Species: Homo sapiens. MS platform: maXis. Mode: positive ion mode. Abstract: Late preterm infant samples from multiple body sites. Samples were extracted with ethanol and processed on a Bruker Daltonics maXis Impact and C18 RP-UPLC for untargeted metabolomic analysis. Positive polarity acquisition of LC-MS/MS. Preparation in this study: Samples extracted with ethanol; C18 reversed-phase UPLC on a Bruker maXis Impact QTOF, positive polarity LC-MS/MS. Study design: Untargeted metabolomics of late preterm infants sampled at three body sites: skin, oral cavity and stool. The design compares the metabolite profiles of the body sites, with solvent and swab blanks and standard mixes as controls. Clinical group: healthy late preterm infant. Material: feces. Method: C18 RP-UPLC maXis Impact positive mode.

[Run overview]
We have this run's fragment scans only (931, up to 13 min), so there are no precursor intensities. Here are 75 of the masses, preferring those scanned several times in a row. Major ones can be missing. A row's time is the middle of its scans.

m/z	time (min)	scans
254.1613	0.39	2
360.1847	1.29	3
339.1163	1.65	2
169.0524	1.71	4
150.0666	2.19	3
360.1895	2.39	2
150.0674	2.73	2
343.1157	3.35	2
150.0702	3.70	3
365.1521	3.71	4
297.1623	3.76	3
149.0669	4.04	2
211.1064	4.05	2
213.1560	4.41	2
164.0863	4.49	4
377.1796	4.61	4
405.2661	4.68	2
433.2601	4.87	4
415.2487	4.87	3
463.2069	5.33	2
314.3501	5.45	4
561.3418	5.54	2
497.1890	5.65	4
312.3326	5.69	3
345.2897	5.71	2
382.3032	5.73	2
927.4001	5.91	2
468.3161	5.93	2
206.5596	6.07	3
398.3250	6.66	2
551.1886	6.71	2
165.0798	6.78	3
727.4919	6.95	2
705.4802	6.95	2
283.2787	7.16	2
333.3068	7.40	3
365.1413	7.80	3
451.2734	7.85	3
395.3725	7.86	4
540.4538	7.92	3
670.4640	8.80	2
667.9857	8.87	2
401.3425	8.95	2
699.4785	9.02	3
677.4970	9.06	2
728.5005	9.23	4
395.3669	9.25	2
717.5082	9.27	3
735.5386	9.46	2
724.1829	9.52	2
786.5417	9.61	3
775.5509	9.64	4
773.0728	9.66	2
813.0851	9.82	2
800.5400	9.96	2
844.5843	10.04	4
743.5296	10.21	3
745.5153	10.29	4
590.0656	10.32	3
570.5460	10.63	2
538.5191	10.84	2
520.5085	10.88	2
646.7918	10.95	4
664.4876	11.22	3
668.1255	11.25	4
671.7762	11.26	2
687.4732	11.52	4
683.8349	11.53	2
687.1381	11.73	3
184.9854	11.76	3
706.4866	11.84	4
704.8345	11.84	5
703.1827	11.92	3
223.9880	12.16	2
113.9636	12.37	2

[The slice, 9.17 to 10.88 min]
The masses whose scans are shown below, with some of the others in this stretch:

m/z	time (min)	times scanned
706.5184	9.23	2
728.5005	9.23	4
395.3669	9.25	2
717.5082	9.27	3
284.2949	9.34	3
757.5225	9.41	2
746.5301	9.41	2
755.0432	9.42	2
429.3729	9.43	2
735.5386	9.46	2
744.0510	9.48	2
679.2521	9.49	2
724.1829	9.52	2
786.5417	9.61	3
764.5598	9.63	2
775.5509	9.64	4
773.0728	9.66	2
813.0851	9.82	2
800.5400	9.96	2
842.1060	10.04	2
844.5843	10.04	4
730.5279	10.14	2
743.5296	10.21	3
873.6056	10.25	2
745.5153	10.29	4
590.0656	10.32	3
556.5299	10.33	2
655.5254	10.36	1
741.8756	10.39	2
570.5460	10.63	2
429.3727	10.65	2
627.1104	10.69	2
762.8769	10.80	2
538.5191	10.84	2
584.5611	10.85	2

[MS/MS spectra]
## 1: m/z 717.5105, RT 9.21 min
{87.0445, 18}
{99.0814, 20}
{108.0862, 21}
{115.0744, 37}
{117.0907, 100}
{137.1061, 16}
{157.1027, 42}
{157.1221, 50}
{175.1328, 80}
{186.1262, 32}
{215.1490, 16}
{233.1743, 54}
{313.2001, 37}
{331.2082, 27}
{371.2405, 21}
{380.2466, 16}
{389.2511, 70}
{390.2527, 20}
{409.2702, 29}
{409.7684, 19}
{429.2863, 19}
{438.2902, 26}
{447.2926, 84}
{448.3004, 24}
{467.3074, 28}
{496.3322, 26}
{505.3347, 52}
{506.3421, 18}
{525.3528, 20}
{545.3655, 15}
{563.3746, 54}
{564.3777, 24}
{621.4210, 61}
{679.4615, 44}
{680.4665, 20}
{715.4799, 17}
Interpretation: Fragments with one fitting formula: 87.0445 C4H7O2+. Tentative formulas, best first: C39H74O9P+, score 0.23; C46H69O6+, score 0.17.

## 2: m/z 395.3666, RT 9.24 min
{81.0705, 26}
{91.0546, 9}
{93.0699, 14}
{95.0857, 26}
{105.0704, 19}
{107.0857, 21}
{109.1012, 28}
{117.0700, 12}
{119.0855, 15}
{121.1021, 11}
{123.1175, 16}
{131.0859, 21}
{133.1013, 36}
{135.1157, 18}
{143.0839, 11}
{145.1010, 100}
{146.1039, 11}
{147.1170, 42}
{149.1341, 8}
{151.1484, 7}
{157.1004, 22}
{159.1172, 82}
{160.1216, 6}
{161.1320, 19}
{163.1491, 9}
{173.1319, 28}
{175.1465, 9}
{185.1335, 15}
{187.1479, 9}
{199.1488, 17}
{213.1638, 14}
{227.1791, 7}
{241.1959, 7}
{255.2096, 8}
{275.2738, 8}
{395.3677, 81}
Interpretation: Ion formula probably C29H47+. Class: Steroids and steroid derivatives.
Structure candidates, most likely first:
- Ikshusterol, CCC(CCC(C)C1CCC2C3C(O)C=C4CC(O)CCC4(C)C3CCC12C)C(C)C as [M+H-2H2O]+: 0.19
- Stigmast-4-ene-3,6-diol, CCC(CCC(C)C1CCC2C3CC(O)C4=CC(O)CCC4(C)C3CCC12C)C(C)C as [M+H-2H2O]+: 0.04
- CCC(CCC(C)C1CCC2C3C=CC4=CC=CCC4(C)C3CCC12C)C(C)C as [M+H]+: 0.04
- none of these: 0.73
Fragment ions:
- 81.0705 C6H9+
- 91.0546 C7H7+
- 93.0699 C7H9+
- 95.0857 C7H11+
- 105.0704 C8H9+
- 107.0857 C8H11+
- 109.1012 C8H13+
- 117.0700 C9H9+
- 119.0855 C9H11+
- 121.1021 C9H13+
- 123.1175 C9H15+
- 131.0859 C10H11+
- 133.1013 C10H13+
- 135.1157 C10H15+
- 143.0839 C11H11+
- 145.1010 C11H13+
- 147.1170 C11H15+
- 149.1341 C11H17+
- 151.1484 C11H19+
- 157.1004 C12H13+
- 159.1172 C12H15+
- 161.1320 C12H17+
- 163.1491 C12H19+
- 173.1319 C13H17+
- 175.1465 C13H19+
- 185.1335 C14H17+
- 187.1479 C14H19+
- 199.1488 C15H19+
- 213.1638 C16H21+
- 227.1791 C17H23+
- 241.1959 C18H25+
- 255.2096 C19H27+
- 275.2738 C20H35+
- 395.3677 C29H47+ (precursor)

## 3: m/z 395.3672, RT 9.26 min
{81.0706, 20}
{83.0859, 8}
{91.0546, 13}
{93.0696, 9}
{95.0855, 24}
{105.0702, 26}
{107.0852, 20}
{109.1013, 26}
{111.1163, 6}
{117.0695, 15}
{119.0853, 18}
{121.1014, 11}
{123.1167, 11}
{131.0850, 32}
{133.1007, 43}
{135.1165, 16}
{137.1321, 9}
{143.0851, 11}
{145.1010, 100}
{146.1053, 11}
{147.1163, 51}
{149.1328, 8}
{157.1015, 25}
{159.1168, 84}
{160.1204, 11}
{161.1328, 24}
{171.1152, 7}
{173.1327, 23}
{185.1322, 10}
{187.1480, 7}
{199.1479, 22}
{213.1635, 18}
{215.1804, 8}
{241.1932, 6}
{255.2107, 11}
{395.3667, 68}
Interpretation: Ion formula probably C29H47+. Class: Steroids and steroid derivatives.
Structure candidates, most likely first:
- Ikshusterol, CCC(CCC(C)C1CCC2C3C(O)C=C4CC(O)CCC4(C)C3CCC12C)C(C)C as [M+H-2H2O]+: 0.19
- Stigmast-4-ene-3,6-diol, CCC(CCC(C)C1CCC2C3CC(O)C4=CC(O)CCC4(C)C3CCC12C)C(C)C as [M+H-2H2O]+: 0.04
- CCC(CCC(C)C1CCC2C3C=CC4=CC=CCC4(C)C3CCC12C)C(C)C as [M+H]+: 0.04
- none of these: 0.73
Fragment ions:
- 81.0706 C6H9+
- 83.0859 C6H11+
- 91.0546 C7H7+
- 93.0696 C7H9+
- 95.0855 C7H11+
- 105.0702 C8H9+
- 107.0852 C8H11+
- 109.1013 C8H13+
- 111.1163 C8H15+
- 117.0695 C9H9+
- 119.0853 C9H11+
- 121.1014 C9H13+
- 123.1167 C9H15+
- 131.0850 C10H11+
- 133.1007 C10H13+
- 135.1165 C10H15+
- 137.1321 C10H17+
- 143.0851 C11H11+
- 145.1010 C11H13+
- 147.1163 C11H15+
- 149.1328 C11H17+
- 157.1015 C12H13+
- 159.1168 C12H15+
- 161.1328 C12H17+
- 171.1152 C13H15+
- 173.1327 C13H17+
- 185.1322 C14H17+
- 187.1480 C14H19+
- 199.1479 C15H19+
- 213.1635 C16H21+
- 215.1804 C16H23+
- 241.1932 C18H25+
- 255.2107 C19H27+
- 395.3667 C29H47+ (precursor)

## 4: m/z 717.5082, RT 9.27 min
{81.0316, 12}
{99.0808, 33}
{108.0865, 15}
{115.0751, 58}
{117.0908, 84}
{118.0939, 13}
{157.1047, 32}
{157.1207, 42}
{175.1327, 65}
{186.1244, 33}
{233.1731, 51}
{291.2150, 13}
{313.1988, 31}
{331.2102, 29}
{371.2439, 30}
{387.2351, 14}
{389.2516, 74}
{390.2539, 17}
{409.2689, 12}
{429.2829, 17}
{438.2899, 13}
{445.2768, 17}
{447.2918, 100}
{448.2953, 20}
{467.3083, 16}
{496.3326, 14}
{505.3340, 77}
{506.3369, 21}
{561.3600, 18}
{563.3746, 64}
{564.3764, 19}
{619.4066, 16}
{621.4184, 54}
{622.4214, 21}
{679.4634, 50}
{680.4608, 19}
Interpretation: Tentative formulas, best first: C39H74O9P+, score 0.39; C46H69O6+, score 0.13.

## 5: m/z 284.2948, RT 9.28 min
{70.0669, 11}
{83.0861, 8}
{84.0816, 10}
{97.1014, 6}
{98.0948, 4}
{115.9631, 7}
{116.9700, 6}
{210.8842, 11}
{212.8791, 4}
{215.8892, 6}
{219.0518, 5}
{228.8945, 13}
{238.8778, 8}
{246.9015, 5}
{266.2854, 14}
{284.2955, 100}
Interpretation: C18H38NO+; most likely C18H37NO as [M+H]+. No structure assigned.

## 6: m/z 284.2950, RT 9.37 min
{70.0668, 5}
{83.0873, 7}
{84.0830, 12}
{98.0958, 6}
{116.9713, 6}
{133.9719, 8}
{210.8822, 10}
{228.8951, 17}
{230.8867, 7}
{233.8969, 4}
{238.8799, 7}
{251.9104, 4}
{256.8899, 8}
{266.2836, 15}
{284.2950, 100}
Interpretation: C18H38NO+; most likely C18H37NO as [M+H]+. No structure assigned.

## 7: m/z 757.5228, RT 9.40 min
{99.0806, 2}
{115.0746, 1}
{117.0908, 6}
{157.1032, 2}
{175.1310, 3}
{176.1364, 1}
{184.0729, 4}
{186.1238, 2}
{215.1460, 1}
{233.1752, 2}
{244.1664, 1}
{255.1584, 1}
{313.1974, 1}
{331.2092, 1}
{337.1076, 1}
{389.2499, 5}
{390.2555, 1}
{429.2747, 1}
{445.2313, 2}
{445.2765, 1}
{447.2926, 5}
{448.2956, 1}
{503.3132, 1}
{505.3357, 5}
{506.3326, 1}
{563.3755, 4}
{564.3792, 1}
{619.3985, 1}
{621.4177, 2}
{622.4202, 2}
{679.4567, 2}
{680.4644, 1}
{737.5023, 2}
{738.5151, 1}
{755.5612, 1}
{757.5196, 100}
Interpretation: Ion formula probably C42H75N2NaO6P+. This ion alone may not settle the call.
Fragment ions:
- 99.0806 C6H11O+
- 115.0746 C6H11O2+
- 117.0908 C6H13O2+
- 175.1310 C9H19O3+
- 186.1238 C11H17NNa+
- 244.1664 C14H23NNaO+
- 445.2765 C20H43N2NaO5P+
- 757.5196 C42H75N2NaO6P+ (precursor)

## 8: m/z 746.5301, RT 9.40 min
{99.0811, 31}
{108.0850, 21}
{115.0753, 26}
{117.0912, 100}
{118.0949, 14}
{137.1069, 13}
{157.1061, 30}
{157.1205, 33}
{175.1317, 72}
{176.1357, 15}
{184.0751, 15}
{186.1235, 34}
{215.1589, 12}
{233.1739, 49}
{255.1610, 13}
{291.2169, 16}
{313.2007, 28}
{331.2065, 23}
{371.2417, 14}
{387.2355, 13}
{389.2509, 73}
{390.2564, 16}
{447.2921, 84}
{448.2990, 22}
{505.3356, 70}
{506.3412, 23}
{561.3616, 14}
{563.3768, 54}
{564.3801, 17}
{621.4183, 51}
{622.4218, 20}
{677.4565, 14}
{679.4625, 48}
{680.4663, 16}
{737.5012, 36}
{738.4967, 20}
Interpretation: Tentative formulas, best first: C40H77NO9P+, score 0.18.

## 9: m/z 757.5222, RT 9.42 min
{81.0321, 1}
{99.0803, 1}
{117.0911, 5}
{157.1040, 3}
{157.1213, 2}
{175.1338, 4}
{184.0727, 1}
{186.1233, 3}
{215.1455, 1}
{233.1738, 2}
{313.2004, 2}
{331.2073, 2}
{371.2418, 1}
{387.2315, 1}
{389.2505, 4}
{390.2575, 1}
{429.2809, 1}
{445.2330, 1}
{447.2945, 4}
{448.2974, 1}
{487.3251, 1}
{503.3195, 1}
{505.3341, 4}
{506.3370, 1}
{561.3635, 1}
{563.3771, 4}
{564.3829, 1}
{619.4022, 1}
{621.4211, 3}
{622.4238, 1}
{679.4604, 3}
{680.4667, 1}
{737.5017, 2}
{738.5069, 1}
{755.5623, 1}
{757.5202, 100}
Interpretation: Ion formula probably C42H75N2NaO6P+. This ion alone may not settle the call.
Fragment ions:
- 99.0803 C6H11O+
- 117.0911 C6H13O2+
- 157.1213 C9H17O2+
- 186.1233 C11H17NNa+
- 757.5202 C42H75N2NaO6P+ (precursor)

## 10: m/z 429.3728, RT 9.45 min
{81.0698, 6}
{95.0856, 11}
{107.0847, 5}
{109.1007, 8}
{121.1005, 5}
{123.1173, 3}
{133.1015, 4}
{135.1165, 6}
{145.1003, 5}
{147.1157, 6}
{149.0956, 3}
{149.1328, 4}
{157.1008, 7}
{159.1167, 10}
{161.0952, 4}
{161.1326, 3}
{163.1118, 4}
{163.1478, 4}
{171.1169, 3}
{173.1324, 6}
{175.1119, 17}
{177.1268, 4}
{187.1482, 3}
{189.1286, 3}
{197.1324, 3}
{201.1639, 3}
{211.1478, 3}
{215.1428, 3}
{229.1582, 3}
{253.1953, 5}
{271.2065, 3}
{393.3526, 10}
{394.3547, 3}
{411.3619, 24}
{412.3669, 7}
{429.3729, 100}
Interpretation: [M+H]+ of C29H48O2; a weak lead is CCC(CCC(C)C1CCC2C3C(=O)C=C4CC(O)CCC4(C)C3CCC12C)C(C)C or something close to it.
Structure candidates for C29H48O2 [M+H]+, most likely first:
- CCC(CCC(C)C1CCC2C3C(=O)C=C4CC(O)CCC4(C)C3CCC12C)C(C)C: 0.24
- 6alpha-hydroxystigmast-4-en-3-one, CCC(CCC(C)C1CCC2C3CC(O)C4=CC(=O)CCC4(C)C3CCC12C)C(C)C: 0.10
- CCC(CCC(C)C1CCC2C3C(C=O)=C4CC(O)CCC4(C)C3CCC12C)C(C)C: 0.05
- none of these: 0.61
Fragment ions:
- 81.0698 C6H9+
- 95.0856 C7H11+
- 107.0847 C8H11+
- 109.1007 C8H13+
- 121.1005 C9H13+
- 123.1173 C9H15+
- 133.1015 C10H13+
- 135.1165 C10H15+
- 145.1003 C11H13+
- 147.1157 C11H15+
- 149.0956 C10H13O+
- 149.1328 C11H17+
- 157.1008 C12H13+
- 159.1167 C12H15+
- 161.0952 C11H13O+
- 161.1326 C12H17+
- 163.1118 C11H15O+
- 163.1478 C12H19+
- 171.1169 C13H15+
- 173.1324 C13H17+
- 175.1119 C12H15O+
- 177.1268 C12H17O+
- 187.1482 C14H19+
- 189.1286 C13H17O+
- 197.1324 C15H17+
- 201.1639 C15H21+
- 211.1478 C16H19+
- 215.1428 C15H19O+
- 229.1582 C16H21O+
- 271.2065 C19H27O+
- 393.3526 C29H45+ (loss of 2 H2O)
- 411.3619 C29H47O+ (loss of H2O)
- 429.3729 C29H49O2+ (precursor)

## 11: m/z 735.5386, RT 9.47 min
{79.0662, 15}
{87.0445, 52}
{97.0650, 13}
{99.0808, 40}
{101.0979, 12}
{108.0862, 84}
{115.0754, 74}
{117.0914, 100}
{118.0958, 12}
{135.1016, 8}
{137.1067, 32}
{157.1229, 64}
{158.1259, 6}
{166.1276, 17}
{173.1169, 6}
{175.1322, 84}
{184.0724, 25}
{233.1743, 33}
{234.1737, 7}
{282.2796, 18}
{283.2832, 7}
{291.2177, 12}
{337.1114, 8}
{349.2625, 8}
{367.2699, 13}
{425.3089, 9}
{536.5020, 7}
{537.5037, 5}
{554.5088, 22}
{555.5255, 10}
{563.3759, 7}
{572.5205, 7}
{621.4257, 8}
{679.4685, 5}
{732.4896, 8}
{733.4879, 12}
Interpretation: Ion formula probably C42H76N2O6P+. A better scan would help confirm this.
Fragment ions:
- 87.0445 C4H7O2+
- 97.0650 C6H9O+
- 99.0808 C6H11O+
- 115.0754 C6H11O2+
- 117.0914 C6H13O2+
- 135.1016 C6H15O3+
- 137.1067 C8H13N2+
- 157.1229 C9H17O2+
- 173.1169 C9H17O3+
- 175.1322 C9H19O3+
- 184.0724 C5H15NO4P+
- 282.2796 C18H36NO+
- 536.5020 C34H66NO3+
- 621.4257 C36H62O6P+

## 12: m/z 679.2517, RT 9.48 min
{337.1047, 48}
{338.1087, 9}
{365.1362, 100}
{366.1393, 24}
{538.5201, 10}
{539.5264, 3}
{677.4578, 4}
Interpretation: Tentative formulas, best first: C40H39O10+, score 0.13.

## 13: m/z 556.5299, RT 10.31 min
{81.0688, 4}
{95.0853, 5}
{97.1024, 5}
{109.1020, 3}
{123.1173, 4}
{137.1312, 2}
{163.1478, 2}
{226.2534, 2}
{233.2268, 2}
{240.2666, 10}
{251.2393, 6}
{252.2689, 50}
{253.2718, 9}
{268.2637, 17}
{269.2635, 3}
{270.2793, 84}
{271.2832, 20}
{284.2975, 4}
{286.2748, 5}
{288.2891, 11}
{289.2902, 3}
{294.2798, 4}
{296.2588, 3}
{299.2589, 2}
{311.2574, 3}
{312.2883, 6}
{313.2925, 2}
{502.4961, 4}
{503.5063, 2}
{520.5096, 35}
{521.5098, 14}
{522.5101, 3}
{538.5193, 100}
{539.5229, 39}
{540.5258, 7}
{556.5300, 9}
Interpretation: C34H70NO4+; most likely C34H69NO4 as [M+H]+. No structure assigned.
Fragment ions:
- 81.0688 C6H9+
- 95.0853 C7H11+
- 97.1024 C7H13+
- 240.2666 C16H34N+
- 251.2393 C17H31O+
- 252.2689 C17H34N+
- 268.2637 C17H34NO+
- 270.2793 C17H36NO+
- 284.2975 C18H38NO+
- 286.2748 C17H36NO2+
- 288.2891 C17H38NO2+
- 294.2798 C19H36NO+
- 312.2883 C19H38NO2+
- 502.4961 C34H64NO+ (loss of 3 H2O)
- 520.5096 C34H66NO2+ (loss of 2 H2O)
- 538.5193 C34H68NO3+ (loss of H2O)
- 556.5300 C34H70NO4+ (precursor)

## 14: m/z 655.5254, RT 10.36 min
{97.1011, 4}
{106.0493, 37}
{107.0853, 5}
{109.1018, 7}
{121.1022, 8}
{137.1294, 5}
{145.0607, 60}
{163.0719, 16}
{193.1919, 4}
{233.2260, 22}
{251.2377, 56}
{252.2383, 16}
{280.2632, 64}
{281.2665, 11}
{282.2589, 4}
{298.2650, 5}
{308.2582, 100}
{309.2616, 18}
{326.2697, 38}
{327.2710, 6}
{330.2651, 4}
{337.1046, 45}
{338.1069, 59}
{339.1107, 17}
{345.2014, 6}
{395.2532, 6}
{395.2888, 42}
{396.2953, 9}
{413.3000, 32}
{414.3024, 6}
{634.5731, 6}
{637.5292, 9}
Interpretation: C37H71N2O7+; most likely C37H70N2O7 as [M+H]+. No structure assigned.
Structure candidates for C37H70N2O7 [M+H]+, most likely first:
- CC(C)CCCCCCCCCCCC(=O)OC(CCCCCCCCCCCC(C)C)CC(=O)NCC(=O)NC(CO)C(=O)O: 0.49
- NAGlySer 15:0/17:0, CCCCCCCCCCCCCCC(=O)OC(CCCCCCCC)CCCCCCCC(=O)NCC(=O)NC(CO)C(=O)O: 0.05
- none of these: 0.46
Fragment ions:
- 97.1011 C7H13+
- 106.0493 C3H8NO3+
- 107.0853 C8H11+
- 109.1018 C8H13+
- 121.1022 C9H13+
- 145.0607 C5H9N2O3+
- 163.0719 C5H11N2O4+
- 233.2260 C17H29+
- 251.2377 C17H31O+
- 280.2632 C18H34NO+
- 308.2582 C19H34NO2+
- 326.2697 C19H36NO3+
- 330.2651 C18H36NO4+
- 345.2014 C16H29N2O6+
- 395.2888 C22H39N2O4+
- 396.2953 C19H42NO7+
- 413.3000 C22H41N2O5+

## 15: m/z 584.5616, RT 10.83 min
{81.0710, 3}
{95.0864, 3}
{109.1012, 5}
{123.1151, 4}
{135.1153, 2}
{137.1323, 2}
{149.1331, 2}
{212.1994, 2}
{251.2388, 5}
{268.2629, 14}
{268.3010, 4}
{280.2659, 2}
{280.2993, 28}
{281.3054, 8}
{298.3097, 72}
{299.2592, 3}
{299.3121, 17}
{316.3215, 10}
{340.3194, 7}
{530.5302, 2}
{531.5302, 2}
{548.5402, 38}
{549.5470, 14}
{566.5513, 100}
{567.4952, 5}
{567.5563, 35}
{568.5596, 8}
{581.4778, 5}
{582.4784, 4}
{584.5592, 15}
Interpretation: C36H74NO4+; most likely C36H73NO4 as [M+H]+. No structure assigned. Class: Sphingolipids.
Fragment ions:
- 109.1012 C8H13+
- 123.1151 C9H15+
- 251.2388 C17H31O+
- 268.2629 C17H34NO+
- 280.2993 C19H38N+
- 298.3097 C19H40NO+
- 316.3215 C19H42NO2+
- 340.3194 C21H42NO2+
- 548.5402 C36H70NO2+ (loss of 2 H2O)
- 566.5513 C36H72NO3+ (loss of H2O)
- 584.5592 C36H74NO4+ (precursor)

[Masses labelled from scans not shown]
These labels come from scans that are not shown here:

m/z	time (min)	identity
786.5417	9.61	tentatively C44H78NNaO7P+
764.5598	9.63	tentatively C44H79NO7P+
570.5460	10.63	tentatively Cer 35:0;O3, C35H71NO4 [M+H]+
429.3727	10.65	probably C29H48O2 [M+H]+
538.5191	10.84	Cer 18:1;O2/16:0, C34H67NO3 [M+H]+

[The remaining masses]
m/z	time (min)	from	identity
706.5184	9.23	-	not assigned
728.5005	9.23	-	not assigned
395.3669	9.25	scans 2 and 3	tentatively C29H47+
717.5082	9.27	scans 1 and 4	not assigned
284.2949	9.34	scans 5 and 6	probably C18H37NO [M+H]+
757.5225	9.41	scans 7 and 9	tentatively C42H75N2NaO6P+
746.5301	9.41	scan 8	not assigned
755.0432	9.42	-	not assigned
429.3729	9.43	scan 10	tentatively CCC(CCC(C)C1CCC2C3C(=O)C=C4CC(O)CCC4(C)C3CCC12C)C(C)C or an isomer, C29H48O2 [M+H]+
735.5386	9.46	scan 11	tentatively C42H76N2O6P+
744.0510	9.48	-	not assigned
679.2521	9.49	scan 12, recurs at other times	not assigned (perhaps background, or a peak's tail)
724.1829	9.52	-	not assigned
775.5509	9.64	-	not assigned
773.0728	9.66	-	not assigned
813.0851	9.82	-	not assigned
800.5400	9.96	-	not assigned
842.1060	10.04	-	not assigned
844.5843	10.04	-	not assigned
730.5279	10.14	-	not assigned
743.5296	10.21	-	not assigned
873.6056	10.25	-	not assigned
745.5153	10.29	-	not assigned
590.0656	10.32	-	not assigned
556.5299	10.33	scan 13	probably C34H69NO4 [M+H]+
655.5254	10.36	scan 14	probably C37H70N2O7 [M+H]+
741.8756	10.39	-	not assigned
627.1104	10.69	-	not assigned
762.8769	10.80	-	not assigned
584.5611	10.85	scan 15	probably C36H73NO4 [M+H]+